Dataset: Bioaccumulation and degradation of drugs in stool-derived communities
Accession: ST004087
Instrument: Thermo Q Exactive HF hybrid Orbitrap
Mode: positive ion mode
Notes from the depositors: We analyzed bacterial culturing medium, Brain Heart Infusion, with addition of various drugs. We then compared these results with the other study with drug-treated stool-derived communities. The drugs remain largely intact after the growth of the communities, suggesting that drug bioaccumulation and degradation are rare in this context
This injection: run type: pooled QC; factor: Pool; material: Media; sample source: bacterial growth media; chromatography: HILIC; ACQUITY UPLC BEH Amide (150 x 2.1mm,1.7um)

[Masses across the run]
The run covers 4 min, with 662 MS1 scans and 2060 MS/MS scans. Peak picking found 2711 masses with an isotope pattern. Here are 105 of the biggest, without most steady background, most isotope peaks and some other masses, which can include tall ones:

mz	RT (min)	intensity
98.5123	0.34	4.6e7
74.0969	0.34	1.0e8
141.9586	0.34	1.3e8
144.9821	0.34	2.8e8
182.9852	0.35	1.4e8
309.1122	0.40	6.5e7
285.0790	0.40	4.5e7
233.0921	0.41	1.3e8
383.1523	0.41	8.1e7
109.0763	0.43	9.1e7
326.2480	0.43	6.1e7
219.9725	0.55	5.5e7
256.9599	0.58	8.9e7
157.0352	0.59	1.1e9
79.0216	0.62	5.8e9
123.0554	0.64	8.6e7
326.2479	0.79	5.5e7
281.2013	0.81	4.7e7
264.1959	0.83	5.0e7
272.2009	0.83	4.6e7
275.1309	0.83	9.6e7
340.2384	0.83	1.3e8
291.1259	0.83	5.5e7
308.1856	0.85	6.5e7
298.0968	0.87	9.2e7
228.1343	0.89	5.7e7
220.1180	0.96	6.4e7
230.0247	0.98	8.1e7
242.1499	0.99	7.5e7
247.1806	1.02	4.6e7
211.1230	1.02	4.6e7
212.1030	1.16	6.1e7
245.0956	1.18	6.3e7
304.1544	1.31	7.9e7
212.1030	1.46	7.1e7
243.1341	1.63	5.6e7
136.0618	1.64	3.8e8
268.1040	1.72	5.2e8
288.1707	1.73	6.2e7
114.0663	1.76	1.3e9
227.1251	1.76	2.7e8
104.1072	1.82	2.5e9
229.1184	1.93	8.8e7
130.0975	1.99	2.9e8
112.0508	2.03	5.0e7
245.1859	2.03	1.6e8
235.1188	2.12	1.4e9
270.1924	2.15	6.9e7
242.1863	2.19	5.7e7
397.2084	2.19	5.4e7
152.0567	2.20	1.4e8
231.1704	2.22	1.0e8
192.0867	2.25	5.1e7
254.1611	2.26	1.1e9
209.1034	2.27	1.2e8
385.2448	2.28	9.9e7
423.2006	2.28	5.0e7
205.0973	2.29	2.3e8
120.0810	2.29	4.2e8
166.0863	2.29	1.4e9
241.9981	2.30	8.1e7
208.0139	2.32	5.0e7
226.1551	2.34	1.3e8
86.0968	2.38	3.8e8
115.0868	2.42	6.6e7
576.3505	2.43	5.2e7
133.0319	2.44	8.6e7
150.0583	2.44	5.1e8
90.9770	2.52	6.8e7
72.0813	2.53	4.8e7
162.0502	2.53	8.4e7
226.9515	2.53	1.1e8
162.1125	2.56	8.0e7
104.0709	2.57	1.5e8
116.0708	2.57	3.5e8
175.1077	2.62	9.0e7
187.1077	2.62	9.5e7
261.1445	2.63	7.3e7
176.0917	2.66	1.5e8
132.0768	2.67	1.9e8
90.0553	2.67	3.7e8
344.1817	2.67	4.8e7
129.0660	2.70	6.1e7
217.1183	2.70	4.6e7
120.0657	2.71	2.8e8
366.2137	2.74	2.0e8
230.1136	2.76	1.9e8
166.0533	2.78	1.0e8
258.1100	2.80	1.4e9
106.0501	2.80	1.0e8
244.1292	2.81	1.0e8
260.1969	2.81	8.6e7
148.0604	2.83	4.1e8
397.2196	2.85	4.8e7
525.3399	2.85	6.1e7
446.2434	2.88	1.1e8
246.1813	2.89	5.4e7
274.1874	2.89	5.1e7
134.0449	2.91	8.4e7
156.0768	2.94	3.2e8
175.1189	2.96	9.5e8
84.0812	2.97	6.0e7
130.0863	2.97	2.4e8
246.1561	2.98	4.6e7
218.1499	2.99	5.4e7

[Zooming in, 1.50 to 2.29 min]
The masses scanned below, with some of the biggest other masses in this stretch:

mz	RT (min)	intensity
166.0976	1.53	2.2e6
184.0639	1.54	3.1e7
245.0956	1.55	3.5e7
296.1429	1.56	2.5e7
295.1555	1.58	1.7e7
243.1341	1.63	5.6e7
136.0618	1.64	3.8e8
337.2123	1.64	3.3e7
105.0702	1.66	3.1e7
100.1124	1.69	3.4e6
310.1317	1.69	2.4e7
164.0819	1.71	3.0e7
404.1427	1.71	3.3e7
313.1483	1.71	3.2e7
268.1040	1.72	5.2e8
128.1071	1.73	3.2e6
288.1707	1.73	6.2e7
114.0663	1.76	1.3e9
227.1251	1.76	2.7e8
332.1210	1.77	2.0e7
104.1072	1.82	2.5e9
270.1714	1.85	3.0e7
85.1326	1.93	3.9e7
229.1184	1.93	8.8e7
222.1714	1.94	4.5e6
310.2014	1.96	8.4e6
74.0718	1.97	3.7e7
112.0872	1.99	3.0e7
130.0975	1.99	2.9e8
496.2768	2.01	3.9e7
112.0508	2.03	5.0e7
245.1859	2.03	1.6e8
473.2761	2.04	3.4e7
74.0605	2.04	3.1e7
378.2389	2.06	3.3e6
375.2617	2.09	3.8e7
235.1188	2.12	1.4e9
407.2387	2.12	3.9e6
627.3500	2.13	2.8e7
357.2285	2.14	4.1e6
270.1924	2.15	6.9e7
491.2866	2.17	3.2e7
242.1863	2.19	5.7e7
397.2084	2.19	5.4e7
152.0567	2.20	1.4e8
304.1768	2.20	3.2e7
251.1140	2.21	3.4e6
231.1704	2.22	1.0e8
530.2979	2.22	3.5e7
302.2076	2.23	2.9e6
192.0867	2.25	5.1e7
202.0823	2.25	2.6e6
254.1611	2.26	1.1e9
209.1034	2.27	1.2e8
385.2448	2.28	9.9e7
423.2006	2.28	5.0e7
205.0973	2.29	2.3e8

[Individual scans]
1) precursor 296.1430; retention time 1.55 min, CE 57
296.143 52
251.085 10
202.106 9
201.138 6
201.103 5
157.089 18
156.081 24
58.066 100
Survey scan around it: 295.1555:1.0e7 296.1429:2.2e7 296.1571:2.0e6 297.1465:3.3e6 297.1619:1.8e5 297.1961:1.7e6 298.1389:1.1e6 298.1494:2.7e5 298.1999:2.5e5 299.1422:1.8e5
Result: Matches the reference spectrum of sumatriptan. Formula C14H21N3O2S, ion [M+H]+, structure CNS(=O)(=O)Cc1ccc2[nH]cc(CCN(C)C)c2c1. Compound class: Organoheterocyclic compounds > Indoles and derivatives.
Annotated peaks: 58.066 C3H8N+ dimethyliminium; 156.081 C11H10N+; 157.089 C11H11N+•; 201.138 C13H17N2+ from *Cc1ccc2[nH]cc(CCN(C)C)c2c1; 251.085 C12H15N2O2S+ loss of C2H7N; 296.143 precursor

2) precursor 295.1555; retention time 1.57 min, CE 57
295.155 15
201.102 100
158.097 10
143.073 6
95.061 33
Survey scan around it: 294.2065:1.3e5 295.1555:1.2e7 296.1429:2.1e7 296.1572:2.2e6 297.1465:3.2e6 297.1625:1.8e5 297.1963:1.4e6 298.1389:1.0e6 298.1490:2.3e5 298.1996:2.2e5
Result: Putatively alosetron (C17H18N4O, [M+H]+): Cc1[nH]cnc1CN1CCc2c(c3ccccc3n2C)C1=O. Belongs to Organoheterocyclic compounds > Indoles and derivatives.
Annotated peaks: 95.061 C5H7N2+ from *Cc1nc[nH]c1C; 158.097 C11H12N+ loss of C6H7N3O; 201.102 C12H13N2O+ from *N1CCc2c(c3ccccc3n2C)C1=O; 295.155 precursor

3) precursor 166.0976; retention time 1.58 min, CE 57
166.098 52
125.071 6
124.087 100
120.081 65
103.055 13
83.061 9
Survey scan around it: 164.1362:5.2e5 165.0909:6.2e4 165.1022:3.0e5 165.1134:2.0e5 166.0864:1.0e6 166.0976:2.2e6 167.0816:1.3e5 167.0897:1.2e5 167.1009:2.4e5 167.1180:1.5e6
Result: C8H12N3O+; most likely C8H11N3O as [M+H]+. No structure assigned.
Structure candidates for C8H11N3O [M+H]+, most likely first: N-(4,6-dimethylpyrimidin-2-yl)acetamide, CC(=O)Nc1nc(C)cc(C)n1, p=10%; other, p=90%
Annotated peaks: 83.061 C4H7N2+ loss of C4H5NO; 124.087 C6H10N3+ loss of C2H2O; 125.071 C6H9N2O+ loss of C2H3N; 166.098 precursor

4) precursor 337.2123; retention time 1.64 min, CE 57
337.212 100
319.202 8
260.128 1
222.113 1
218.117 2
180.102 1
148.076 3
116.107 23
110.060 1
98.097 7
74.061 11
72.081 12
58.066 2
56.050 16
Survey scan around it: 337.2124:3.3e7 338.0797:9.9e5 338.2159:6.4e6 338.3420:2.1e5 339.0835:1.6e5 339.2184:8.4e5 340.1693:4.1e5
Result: [M+H]+ of Acebutolol (C18H28N2O4); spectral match. CCCC(=O)Nc1ccc(OCC(O)CNC(C)C)c(C(C)=O)c1. Compound class: Organooxygen compounds.
Annotated peaks: 56.050 C3H6N+; 58.066 C3H8N+; 72.081 C4H10N+ from *CNC(C)C; 74.061 C3H8NO+; 98.097 C6H12N+; 110.060 C6H8NO+; 116.107 C6H14NO+ from *CC(O)CNC(C)C; 148.076 C9H10NO+ loss of C9H19NO3; 180.102 C10H14NO2+ loss of C8H15NO2; 218.117 C13H16NO2+ loss of C5H13NO2; 222.113 C12H16NO3+ from *Oc1ccc(NC(=O)CCC)cc1C(C)=O; 260.128 C15H18NO3+; 319.202 C18H27N2O3+ loss of H2O; 337.212 precursor

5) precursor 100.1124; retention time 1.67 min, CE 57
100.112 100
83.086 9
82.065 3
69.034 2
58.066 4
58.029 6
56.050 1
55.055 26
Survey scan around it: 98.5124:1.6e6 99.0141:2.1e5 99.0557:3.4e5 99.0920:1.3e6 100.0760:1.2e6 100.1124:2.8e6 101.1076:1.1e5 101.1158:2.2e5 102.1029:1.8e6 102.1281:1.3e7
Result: Level 2: Cyclohexylamine | C6H13N | [M+H]+ | C1CCCC(N)C1. Belongs to Organic nitrogen compounds > Organonitrogen compounds.
Annotated peaks: 55.055 C4H7+ loss of C2H7N; 83.086 C6H11+ loss of NH3; 100.112 precursor

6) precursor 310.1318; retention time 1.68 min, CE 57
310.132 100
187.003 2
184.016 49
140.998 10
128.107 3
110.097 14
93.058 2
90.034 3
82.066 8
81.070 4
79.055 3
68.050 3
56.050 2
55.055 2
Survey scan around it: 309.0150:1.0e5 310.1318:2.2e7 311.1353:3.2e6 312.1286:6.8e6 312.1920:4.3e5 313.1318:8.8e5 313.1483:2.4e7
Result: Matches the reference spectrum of Zacopride. Formula C15H20ClN3O2, ion [M+H]+, structure Clc1cc(C(=O)NC2CN3CCC2CC3)c(OC)cc1N.
Annotated peaks: 55.055 C4H7+; 56.050 C3H6N+; 68.050 C4H6N+; 79.055 C6H7+; 81.070 C6H9+; 82.066 C5H8N+; 90.034 C6H4N+; 110.097 C7H12N+ from *C1CN2CCC1CC2; 128.107 C7H14NO+ loss of C8H7ClN2O; 140.998 C6H4ClNO+•; 184.016 C8H7ClNO2+ from *C(=O)c1cc(Cl)c(N)cc1OC; 310.132 precursor

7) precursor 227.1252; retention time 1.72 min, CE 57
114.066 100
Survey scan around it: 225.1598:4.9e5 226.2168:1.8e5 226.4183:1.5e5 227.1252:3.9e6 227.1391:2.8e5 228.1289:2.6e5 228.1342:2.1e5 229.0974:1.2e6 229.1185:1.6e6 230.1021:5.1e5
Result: Composition C8H15N6O2+; not identified further.
Annotated peaks: 114.066 C4H8N3O+ loss of C4H7N3O

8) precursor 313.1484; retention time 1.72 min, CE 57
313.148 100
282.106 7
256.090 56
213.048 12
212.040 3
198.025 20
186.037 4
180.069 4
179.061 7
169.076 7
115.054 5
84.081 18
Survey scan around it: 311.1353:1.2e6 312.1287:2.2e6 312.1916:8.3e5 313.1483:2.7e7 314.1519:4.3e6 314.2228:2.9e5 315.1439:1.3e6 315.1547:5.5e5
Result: Putatively olanzapine (C17H20N4S, [M+H]+): Cc1cc2c(s1)Nc1ccccc1N=C2N1CCN(C)CC1 Could also be Cc1cc2c(s1)=Nc1ccccc1NC=2N1CCN(C)CC1. Belongs to Organoheterocyclic compounds > Benzodiazepines.
Annotated peaks: 84.081 C5H10N+; 169.076 C11H9N2+ loss of C6H12N2S; 179.061 C12H7N2+ loss of C5H14N2S; 186.037 C11H8NS+ loss of C6H13N3; 198.025 C11H6N2S+•; 213.048 C12H9N2S+ loss of C5H12N2; 256.090 C14H14N3S+ loss of C3H7N; 282.106 C16H16N3S+ loss of CH5N; 313.148 precursor

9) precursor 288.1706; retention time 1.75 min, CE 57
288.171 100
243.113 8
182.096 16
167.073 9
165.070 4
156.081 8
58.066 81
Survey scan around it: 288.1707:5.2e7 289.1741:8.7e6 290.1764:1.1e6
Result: [M+H]+, C16H21N3O2, [nH]1cc(CCN(C)C)c2cc(CC3COC(=O)N3)ccc12, Zolmitriptan [level 2]. Compound class: Indoles and derivatives.
Annotated peaks: 58.066 C3H8N+ dimethyliminium; 156.081 C11H10N+ loss of C5H12N2O2; 165.070 C13H9+; 167.073 C12H9N+•; 182.096 C13H12N+ loss of C3H10N2O2; 243.113 C14H15N2O2+ loss of C2H7N; 288.171 precursor

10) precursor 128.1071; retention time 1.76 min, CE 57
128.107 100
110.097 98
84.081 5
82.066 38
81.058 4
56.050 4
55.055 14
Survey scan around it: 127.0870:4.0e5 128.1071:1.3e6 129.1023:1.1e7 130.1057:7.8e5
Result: C7H14NO+; most likely C7H13NO as [M+H]+. No structure assigned.
Annotated peaks: 55.055 C4H7+ loss of C3H7NO; 56.050 C3H6N+ loss of C4H8O; 82.066 C5H8N+ loss of C2H6O; 84.081 C5H10N+ loss of C2H4O; 110.097 C7H12N+ loss of H2O; 128.107 precursor

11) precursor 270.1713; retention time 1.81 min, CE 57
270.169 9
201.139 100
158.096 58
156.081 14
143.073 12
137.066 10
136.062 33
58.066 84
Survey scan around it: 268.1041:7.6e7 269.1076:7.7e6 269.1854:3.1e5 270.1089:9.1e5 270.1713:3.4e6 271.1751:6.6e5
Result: Putatively rizatriptan (C15H19N5, [M+H]+): CN(C)CCc1c[nH]c2ccc(Cn3cncn3)cc12. Compound class: Organoheterocyclic compounds / Indoles and derivatives.
Annotated peaks: 58.066 C3H8N+ dimethyliminium; 143.073 C10H9N+•; 156.081 C11H10N+ loss of C4H10N4; 158.096 C11H12N+ loss of C4H8N4; 201.139 C13H17N2+ from *Cc1ccc2[nH]cc(CCN(C)C)c2c1; 270.169 precursor

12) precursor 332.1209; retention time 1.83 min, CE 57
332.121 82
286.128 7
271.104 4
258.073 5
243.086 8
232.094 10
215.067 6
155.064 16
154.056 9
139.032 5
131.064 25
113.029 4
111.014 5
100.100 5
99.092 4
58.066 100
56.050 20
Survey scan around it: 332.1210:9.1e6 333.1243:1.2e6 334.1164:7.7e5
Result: Neutral formula C12H21N5O2S2 ([M+H]+); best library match nizatidine, SMILES CNC(=C[N+](=O)[O-])NCCSCc1csc(CN(C)C)n1. Could also be CN=C(C[N+](=O)[O-])NCCSCc1csc(CN(C)C)n1. Compound class: Azoles.
Annotated peaks: 56.050 C3H6N+; 58.066 C3H8N+; 99.092 C5H11N2+; 131.064 C5H11N2S+; 139.032 C6H7N2S+ loss of C6H15N3O2S; 155.064 C7H11N2S+ loss of C5H11N3O2S; 215.067 C9H15N2S2+ loss of C3H7N3O2; 232.094 C9H18N3S2+ loss of C3H4N2O2; 258.073 C10H16N3OS2+ loss of C2H6N2O; 332.121 precursor

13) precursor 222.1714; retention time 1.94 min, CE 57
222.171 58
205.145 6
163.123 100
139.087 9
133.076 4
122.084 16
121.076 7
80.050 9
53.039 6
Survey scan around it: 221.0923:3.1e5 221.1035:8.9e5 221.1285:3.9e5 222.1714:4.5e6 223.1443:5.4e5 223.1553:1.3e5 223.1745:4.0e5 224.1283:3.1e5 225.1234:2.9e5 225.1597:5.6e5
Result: C11H20N5+; most likely C11H19N5 as [M+H]+. No structure assigned. Class: Diazines.
Annotated peaks: 53.039 C4H5+ loss of C7H15N5; 80.050 C5H6N+ loss of C6H14N4; 121.076 C7H9N2+ loss of C4H11N3; 122.084 C7H10N2+•; 133.076 C8H9N2+ loss of C3H11N3; 163.123 C10H15N2+ loss of CH5N3; 205.145 C11H17N4+ loss of NH3; 222.171 precursor

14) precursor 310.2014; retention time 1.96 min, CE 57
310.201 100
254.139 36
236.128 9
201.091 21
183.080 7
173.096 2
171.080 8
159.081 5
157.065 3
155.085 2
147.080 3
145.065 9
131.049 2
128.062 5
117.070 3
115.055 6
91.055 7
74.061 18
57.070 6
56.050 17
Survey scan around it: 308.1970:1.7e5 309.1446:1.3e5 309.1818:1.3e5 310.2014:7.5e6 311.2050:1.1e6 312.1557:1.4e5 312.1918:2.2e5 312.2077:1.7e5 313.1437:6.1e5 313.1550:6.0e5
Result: Level 2: nadolol | C17H27NO4 | [M+H]+ | C1c2cccc(OCC(O)CNC(C)(C)C)c2CC(O)C1O. Compound class: Benzenoids > Tetralins.
Annotated peaks: 56.050 C3H6N+; 57.070 C4H9+ from *C(C)(C)C; 74.061 C3H8NO+; 91.055 C7H7+ benzyl/tropylium; 115.055 C9H7+; 117.070 C9H9+ loss of C8H19NO4; 128.062 C10H8+•; 131.049 C9H7O+; 145.065 C10H9O+; 147.080 C10H11O+ loss of C7H17NO3; 155.085 C12H11+; 157.065 C11H9O+; 159.081 C11H11O+; 236.128 C13H18NO3+ loss of C4H10O; 254.139 C13H20NO4+ from *NCC(O)COc1cccc2c1CC(O)C(O)C2; 310.201 precursor

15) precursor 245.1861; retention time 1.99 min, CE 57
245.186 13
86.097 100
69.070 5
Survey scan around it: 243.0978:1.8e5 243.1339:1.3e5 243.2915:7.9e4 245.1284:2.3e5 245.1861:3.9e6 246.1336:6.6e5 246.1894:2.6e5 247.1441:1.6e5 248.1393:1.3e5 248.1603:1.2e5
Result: Composition C12H25N2O3+; not identified further. Class: Carboxylic acids and derivatives.
Annotated peaks: 69.070 C5H9+ loss of C7H16N2O3; 86.097 C5H12N+ loss of C7H13NO3; 245.186 precursor

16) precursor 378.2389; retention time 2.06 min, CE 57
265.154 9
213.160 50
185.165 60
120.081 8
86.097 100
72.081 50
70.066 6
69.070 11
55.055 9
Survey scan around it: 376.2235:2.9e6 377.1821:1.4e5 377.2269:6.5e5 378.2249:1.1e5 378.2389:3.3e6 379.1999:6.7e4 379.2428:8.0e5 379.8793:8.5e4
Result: C20H32N3O4+; most likely C20H31N3O4 as [M+H]+. No structure assigned. Class: Polypeptides.
Structure candidates for C20H31N3O4 [M+H]+, most likely first: Ile-Val-Phe, CCC(C)C(N)C(=O)NC(C(=O)NC(Cc1ccccc1)C(=O)O)C(C)C, p=44%; Leu-Val-Phe, CC(C)CC(N)C(=O)NC(C(=O)NC(Cc1ccccc1)C(=O)O)C(C)C, p=4%; Val-Ile-Phe, CCC(C)C(NC(=O)C(N)C(C)C)C(=O)NC(Cc1ccccc1)C(=O)O, p=3%; other, p=49%
Annotated peaks: 55.055 C4H7+; 69.070 C5H9+; 70.066 C4H8N+; 72.081 C4H10N+; 86.097 C5H12N+; 120.081 C8H10N+; 185.165 C10H21N2O+ loss of C10H11NO3; 213.160 C11H21N2O2+ loss of C9H11NO2

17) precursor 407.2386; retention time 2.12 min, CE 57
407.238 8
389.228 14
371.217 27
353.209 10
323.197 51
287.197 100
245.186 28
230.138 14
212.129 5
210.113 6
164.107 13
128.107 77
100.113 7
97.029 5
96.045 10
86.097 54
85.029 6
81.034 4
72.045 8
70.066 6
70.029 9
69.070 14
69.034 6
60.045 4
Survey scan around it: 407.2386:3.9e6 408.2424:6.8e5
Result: C18H35N2O8+; most likely C18H34N2O8 as [M+H]+. No structure assigned.
Annotated peaks: 60.045 C2H6NO+; 69.034 C4H5O+; 69.070 C5H9+; 70.029 C3H4NO+; 70.066 C4H8N+; 72.045 C3H6NO+; 81.034 C5H5O+; 85.029 C4H5O2+; 86.097 C5H12N+; 96.045 C5H6NO+; 97.029 C5H5O2+; 100.113 C6H14N+; 128.107 C7H14NO+; 164.107 C10H14NO+; 210.113 C11H16NO3+; 212.129 C11H18NO3+ loss of C7H17NO5; 230.138 C11H20NO4+ loss of C7H15NO4; 245.186 C12H25N2O3+ loss of C6H10O5; 287.197 C14H27N2O4+ loss of C4H8O4; 323.197 C17H27N2O4+; 353.209 C18H29N2O5+ loss of 3 H2O; 407.238 precursor

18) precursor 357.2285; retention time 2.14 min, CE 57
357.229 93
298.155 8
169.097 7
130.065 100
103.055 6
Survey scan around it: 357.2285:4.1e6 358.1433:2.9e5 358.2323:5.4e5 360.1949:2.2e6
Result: Tentative composition C20H29N4O2+.
Annotated peaks: 103.055 C8H7+; 130.065 C9H8N+; 169.097 C8H13N2O2+ loss of C12H16N2; 298.155 C17H20N3O2+ loss of C3H9N; 357.229 precursor

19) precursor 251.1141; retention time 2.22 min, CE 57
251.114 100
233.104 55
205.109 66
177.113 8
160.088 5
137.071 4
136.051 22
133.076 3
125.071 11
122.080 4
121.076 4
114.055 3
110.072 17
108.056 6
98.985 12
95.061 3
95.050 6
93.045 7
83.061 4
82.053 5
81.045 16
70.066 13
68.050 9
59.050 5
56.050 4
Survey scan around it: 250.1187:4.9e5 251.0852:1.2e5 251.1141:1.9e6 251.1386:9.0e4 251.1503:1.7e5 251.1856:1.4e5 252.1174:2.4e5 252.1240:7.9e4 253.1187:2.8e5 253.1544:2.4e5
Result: C11H15N4O3+; most likely C11H14N4O3 as [M+H]+. No structure assigned. Class: Carboxylic acids and derivatives.
Annotated peaks: 56.050 C3H6N+ loss of C8H9N3O3; 59.050 C3H7O+ loss of C8H8N4O2; 68.050 C4H6N+ loss of C7H9N3O3; 70.066 C4H8N+ loss of C7H7N3O3; 81.045 C4H5N2+ loss of C7H10N2O3; 83.061 C4H7N2+ loss of C7H8N2O3; 93.045 C5H5N2+ loss of C6H10N2O3; 95.050 C6H7O+ loss of C5H8N4O2; 95.061 C5H7N2+ loss of C6H8N2O3; 108.056 C5H6N3+ loss of C6H9NO3; 110.072 C5H8N3+ loss of C6H7NO3; 114.055 C5H8NO2+ loss of C6H7N3O; 121.076 C7H9N2+ loss of C4H6N2O3; 125.071 C6H9N2O+ loss of C5H6N2O2; 133.076 C8H9N2+ loss of C3H6N2O3; 136.051 C6H6N3O+ loss of C5H9NO2; 137.071 C7H9N2O+ loss of C4H6N2O2; 160.088 C9H10N3+ loss of C2H5NO3; 205.109 C10H13N4O+ loss of CH2O2; 233.104 C11H13N4O2+ loss of H2O; 251.114 precursor

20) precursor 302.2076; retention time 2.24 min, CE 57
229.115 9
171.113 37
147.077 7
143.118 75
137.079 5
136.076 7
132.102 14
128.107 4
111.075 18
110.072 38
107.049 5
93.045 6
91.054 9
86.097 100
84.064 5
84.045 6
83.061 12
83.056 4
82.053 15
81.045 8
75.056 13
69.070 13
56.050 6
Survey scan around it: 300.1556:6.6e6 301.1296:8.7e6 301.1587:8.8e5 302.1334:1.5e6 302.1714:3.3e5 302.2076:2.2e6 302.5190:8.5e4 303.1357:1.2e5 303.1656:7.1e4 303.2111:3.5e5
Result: C14H28N3O4+; most likely C14H27N3O4 as [M+H]+. No structure assigned.
Annotated peaks: 56.050 C3H6N+; 69.070 C5H9+; 75.056 C2H7N2O+; 81.045 C4H5N2+; 83.061 C4H7N2+; 84.045 C4H6NO+; 86.097 C5H12N+; 91.054 C7H7+; 93.045 C5H5N2+; 107.049 C7H7O+; 110.072 C5H8N3+ loss of C9H20O4; 128.107 C7H14NO+ loss of C7H14N2O3; 132.102 C6H14NO2+ loss of C8H14N2O2; 136.076 C8H10NO+; 143.118 C7H15N2O+ loss of C7H13NO3; 147.077 C5H11N2O3+ loss of C9H17NO; 171.113 C8H15N2O2+ loss of C6H13NO2

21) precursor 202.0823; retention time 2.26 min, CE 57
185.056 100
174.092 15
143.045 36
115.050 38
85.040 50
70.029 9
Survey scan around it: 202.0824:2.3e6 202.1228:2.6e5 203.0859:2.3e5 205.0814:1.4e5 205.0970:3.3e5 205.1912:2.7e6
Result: Composition C7H12N3O4+; not identified further.
Annotated peaks: 70.029 C3H4NO+ loss of C4H8N2O3; 85.040 C3H5N2O+ loss of C4H7NO3; 115.050 C4H7N2O2+ loss of C3H5NO2; 143.045 C5H7N2O3+ loss of C2H5NO; 185.056 C7H9N2O4+ loss of NH3

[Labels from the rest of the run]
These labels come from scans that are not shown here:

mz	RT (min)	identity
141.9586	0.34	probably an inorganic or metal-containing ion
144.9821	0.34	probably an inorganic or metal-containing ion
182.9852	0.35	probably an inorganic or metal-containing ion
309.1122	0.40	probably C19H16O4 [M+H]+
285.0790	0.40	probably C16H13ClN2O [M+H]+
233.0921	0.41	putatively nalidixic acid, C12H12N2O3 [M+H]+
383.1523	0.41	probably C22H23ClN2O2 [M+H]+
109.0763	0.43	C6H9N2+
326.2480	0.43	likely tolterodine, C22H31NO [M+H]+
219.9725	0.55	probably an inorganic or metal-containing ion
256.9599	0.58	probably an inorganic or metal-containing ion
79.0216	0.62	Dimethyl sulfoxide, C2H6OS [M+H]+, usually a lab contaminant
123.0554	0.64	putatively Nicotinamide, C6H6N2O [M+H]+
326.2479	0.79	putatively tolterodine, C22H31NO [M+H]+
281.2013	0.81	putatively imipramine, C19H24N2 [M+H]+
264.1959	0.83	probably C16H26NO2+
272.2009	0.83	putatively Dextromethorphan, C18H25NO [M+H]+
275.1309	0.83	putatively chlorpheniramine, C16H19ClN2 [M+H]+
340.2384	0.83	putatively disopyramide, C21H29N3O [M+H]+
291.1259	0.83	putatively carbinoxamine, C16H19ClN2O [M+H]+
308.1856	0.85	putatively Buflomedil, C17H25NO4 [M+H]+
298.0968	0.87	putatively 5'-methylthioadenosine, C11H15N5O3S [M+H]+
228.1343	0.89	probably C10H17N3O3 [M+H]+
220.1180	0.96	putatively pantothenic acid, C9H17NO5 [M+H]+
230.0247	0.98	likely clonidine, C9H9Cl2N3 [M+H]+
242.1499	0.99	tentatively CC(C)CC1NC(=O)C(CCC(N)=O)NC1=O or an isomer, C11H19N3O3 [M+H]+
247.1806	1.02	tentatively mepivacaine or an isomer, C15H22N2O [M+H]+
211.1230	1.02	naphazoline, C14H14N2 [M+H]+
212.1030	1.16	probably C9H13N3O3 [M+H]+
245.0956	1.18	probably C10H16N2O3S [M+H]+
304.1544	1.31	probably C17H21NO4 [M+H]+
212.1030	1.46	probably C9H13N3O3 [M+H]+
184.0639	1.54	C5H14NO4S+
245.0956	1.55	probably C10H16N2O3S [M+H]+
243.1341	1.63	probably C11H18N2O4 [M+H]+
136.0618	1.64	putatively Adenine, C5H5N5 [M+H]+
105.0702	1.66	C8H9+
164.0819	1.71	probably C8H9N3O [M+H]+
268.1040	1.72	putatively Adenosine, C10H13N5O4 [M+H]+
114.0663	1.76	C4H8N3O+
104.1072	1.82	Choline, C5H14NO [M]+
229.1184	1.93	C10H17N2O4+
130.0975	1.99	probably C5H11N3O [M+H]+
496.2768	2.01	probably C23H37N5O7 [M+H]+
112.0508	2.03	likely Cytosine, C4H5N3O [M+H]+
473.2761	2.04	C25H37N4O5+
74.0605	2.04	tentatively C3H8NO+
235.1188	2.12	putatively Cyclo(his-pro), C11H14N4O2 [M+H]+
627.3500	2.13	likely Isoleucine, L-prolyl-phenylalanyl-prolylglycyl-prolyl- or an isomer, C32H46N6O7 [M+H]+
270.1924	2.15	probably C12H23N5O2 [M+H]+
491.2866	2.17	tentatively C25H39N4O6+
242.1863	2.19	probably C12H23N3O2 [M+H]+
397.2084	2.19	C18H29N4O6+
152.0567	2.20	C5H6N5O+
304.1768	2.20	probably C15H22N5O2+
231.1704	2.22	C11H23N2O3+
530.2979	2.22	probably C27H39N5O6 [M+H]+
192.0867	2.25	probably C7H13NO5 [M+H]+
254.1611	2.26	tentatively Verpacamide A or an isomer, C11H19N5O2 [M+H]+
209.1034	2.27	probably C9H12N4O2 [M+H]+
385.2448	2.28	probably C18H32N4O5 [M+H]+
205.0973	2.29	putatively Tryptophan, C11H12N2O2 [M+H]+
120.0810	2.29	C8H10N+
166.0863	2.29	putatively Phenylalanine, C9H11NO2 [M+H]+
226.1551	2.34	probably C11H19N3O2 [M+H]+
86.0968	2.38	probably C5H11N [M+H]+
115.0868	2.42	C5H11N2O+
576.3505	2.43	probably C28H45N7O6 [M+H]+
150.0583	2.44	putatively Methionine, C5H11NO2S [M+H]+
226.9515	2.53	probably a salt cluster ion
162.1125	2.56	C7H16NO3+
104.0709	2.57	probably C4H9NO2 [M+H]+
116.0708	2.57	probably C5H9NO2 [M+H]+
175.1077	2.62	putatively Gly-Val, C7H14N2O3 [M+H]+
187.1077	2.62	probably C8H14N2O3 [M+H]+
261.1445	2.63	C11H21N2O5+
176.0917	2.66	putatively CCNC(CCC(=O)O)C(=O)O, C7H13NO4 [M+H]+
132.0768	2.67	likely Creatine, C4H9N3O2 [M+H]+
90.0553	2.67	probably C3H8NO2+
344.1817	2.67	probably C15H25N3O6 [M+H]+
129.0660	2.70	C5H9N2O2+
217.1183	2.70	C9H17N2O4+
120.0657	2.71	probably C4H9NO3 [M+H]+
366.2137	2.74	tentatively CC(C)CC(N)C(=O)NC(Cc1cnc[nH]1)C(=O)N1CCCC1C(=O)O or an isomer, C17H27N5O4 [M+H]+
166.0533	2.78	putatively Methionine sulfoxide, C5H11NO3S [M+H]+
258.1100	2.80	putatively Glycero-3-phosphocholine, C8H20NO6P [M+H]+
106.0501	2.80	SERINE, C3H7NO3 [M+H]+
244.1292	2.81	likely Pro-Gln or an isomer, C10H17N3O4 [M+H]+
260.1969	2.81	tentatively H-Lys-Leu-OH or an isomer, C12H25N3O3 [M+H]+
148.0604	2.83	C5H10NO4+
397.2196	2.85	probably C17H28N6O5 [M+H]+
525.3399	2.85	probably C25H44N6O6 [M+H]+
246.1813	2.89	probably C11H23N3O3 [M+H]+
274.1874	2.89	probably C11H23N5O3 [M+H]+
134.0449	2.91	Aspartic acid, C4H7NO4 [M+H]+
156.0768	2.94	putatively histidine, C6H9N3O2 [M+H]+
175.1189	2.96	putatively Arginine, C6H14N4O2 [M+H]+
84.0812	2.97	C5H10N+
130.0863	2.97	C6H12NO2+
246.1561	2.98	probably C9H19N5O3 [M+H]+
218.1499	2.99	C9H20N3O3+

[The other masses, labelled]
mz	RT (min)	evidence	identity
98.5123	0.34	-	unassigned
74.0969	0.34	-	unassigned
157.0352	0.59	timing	probably [2M+H]+ of the molecule that gives 79.0216 (Dimethyl sulfoxide), usually a lab contaminant
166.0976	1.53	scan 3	probably C8H11N3O [M+H]+
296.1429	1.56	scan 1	putatively sumatriptan, C14H21N3O2S [M+H]+
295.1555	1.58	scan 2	putatively alosetron, C17H18N4O [M+H]+
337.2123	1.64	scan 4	putatively Acebutolol, C18H28N2O4 [M+H]+
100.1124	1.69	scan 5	putatively Cyclohexylamine, C6H13N [M+H]+, usually a lab contaminant
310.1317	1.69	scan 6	putatively Zacopride, C15H20ClN3O2 [M+H]+
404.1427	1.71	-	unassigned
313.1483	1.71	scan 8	putatively olanzapine or an isomer, C17H20N4S [M+H]+
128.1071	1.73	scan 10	probably C7H13NO [M+H]+
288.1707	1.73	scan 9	putatively Zolmitriptan, C16H21N3O2 [M+H]+
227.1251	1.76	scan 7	C8H15N6O2+
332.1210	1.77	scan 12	putatively nizatidine or an isomer, C12H21N5O2S2 [M+H]+
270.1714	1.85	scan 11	putatively rizatriptan, C15H19N5 [M+H]+
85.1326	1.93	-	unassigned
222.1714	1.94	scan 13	probably C11H19N5 [M+H]+
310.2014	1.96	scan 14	putatively nadolol, C17H27NO4 [M+H]+
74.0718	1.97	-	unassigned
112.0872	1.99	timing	probably [M+H-H2O]+ of the molecule that gives 130.0975 (C5H11N3O)
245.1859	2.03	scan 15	C12H25N2O3+
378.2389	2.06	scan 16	probably C20H31N3O4 [M+H]+
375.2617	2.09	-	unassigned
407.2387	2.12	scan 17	probably C18H34N2O8 [M+H]+
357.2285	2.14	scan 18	tentatively C20H29N4O2+
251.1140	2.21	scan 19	probably C11H14N4O3 [M+H]+
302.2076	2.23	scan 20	probably C14H27N3O4 [M+H]+
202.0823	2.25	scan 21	C7H12N3O4+
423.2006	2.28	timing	probably [M+K]+ of the molecule that gives 385.2448 (C18H32N4O5)
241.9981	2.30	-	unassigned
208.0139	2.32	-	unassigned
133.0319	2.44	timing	probably [M+H-NH3]+ of the molecule that gives 150.0583 (putatively Methionine)
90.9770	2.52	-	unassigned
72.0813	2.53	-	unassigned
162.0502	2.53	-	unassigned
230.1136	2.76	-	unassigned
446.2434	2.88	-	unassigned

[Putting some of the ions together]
- At 0.62 min, 2 masses probably come from one molecule, Dimethyl sulfoxide (C2H6OS), usually a lab contaminant: 79.0216 [M+H]+ and 157.0352 [2M+H]+.
- At 1.99 min, 2 masses probably come from one molecule, C5H11N3O: 130.0975 [M+H]+ and 112.0872 [M+H-H2O]+.
- At 2.28 min, 2 masses probably come from one molecule, C18H32N4O5: 385.2448 [M+H]+ and 423.2006 [M+K]+.
- At 2.44 min, 2 masses probably come from one molecule, putatively Methionine (C5H11NO2S): 150.0583 [M+H]+ and 133.0319 [M+H-NH3]+.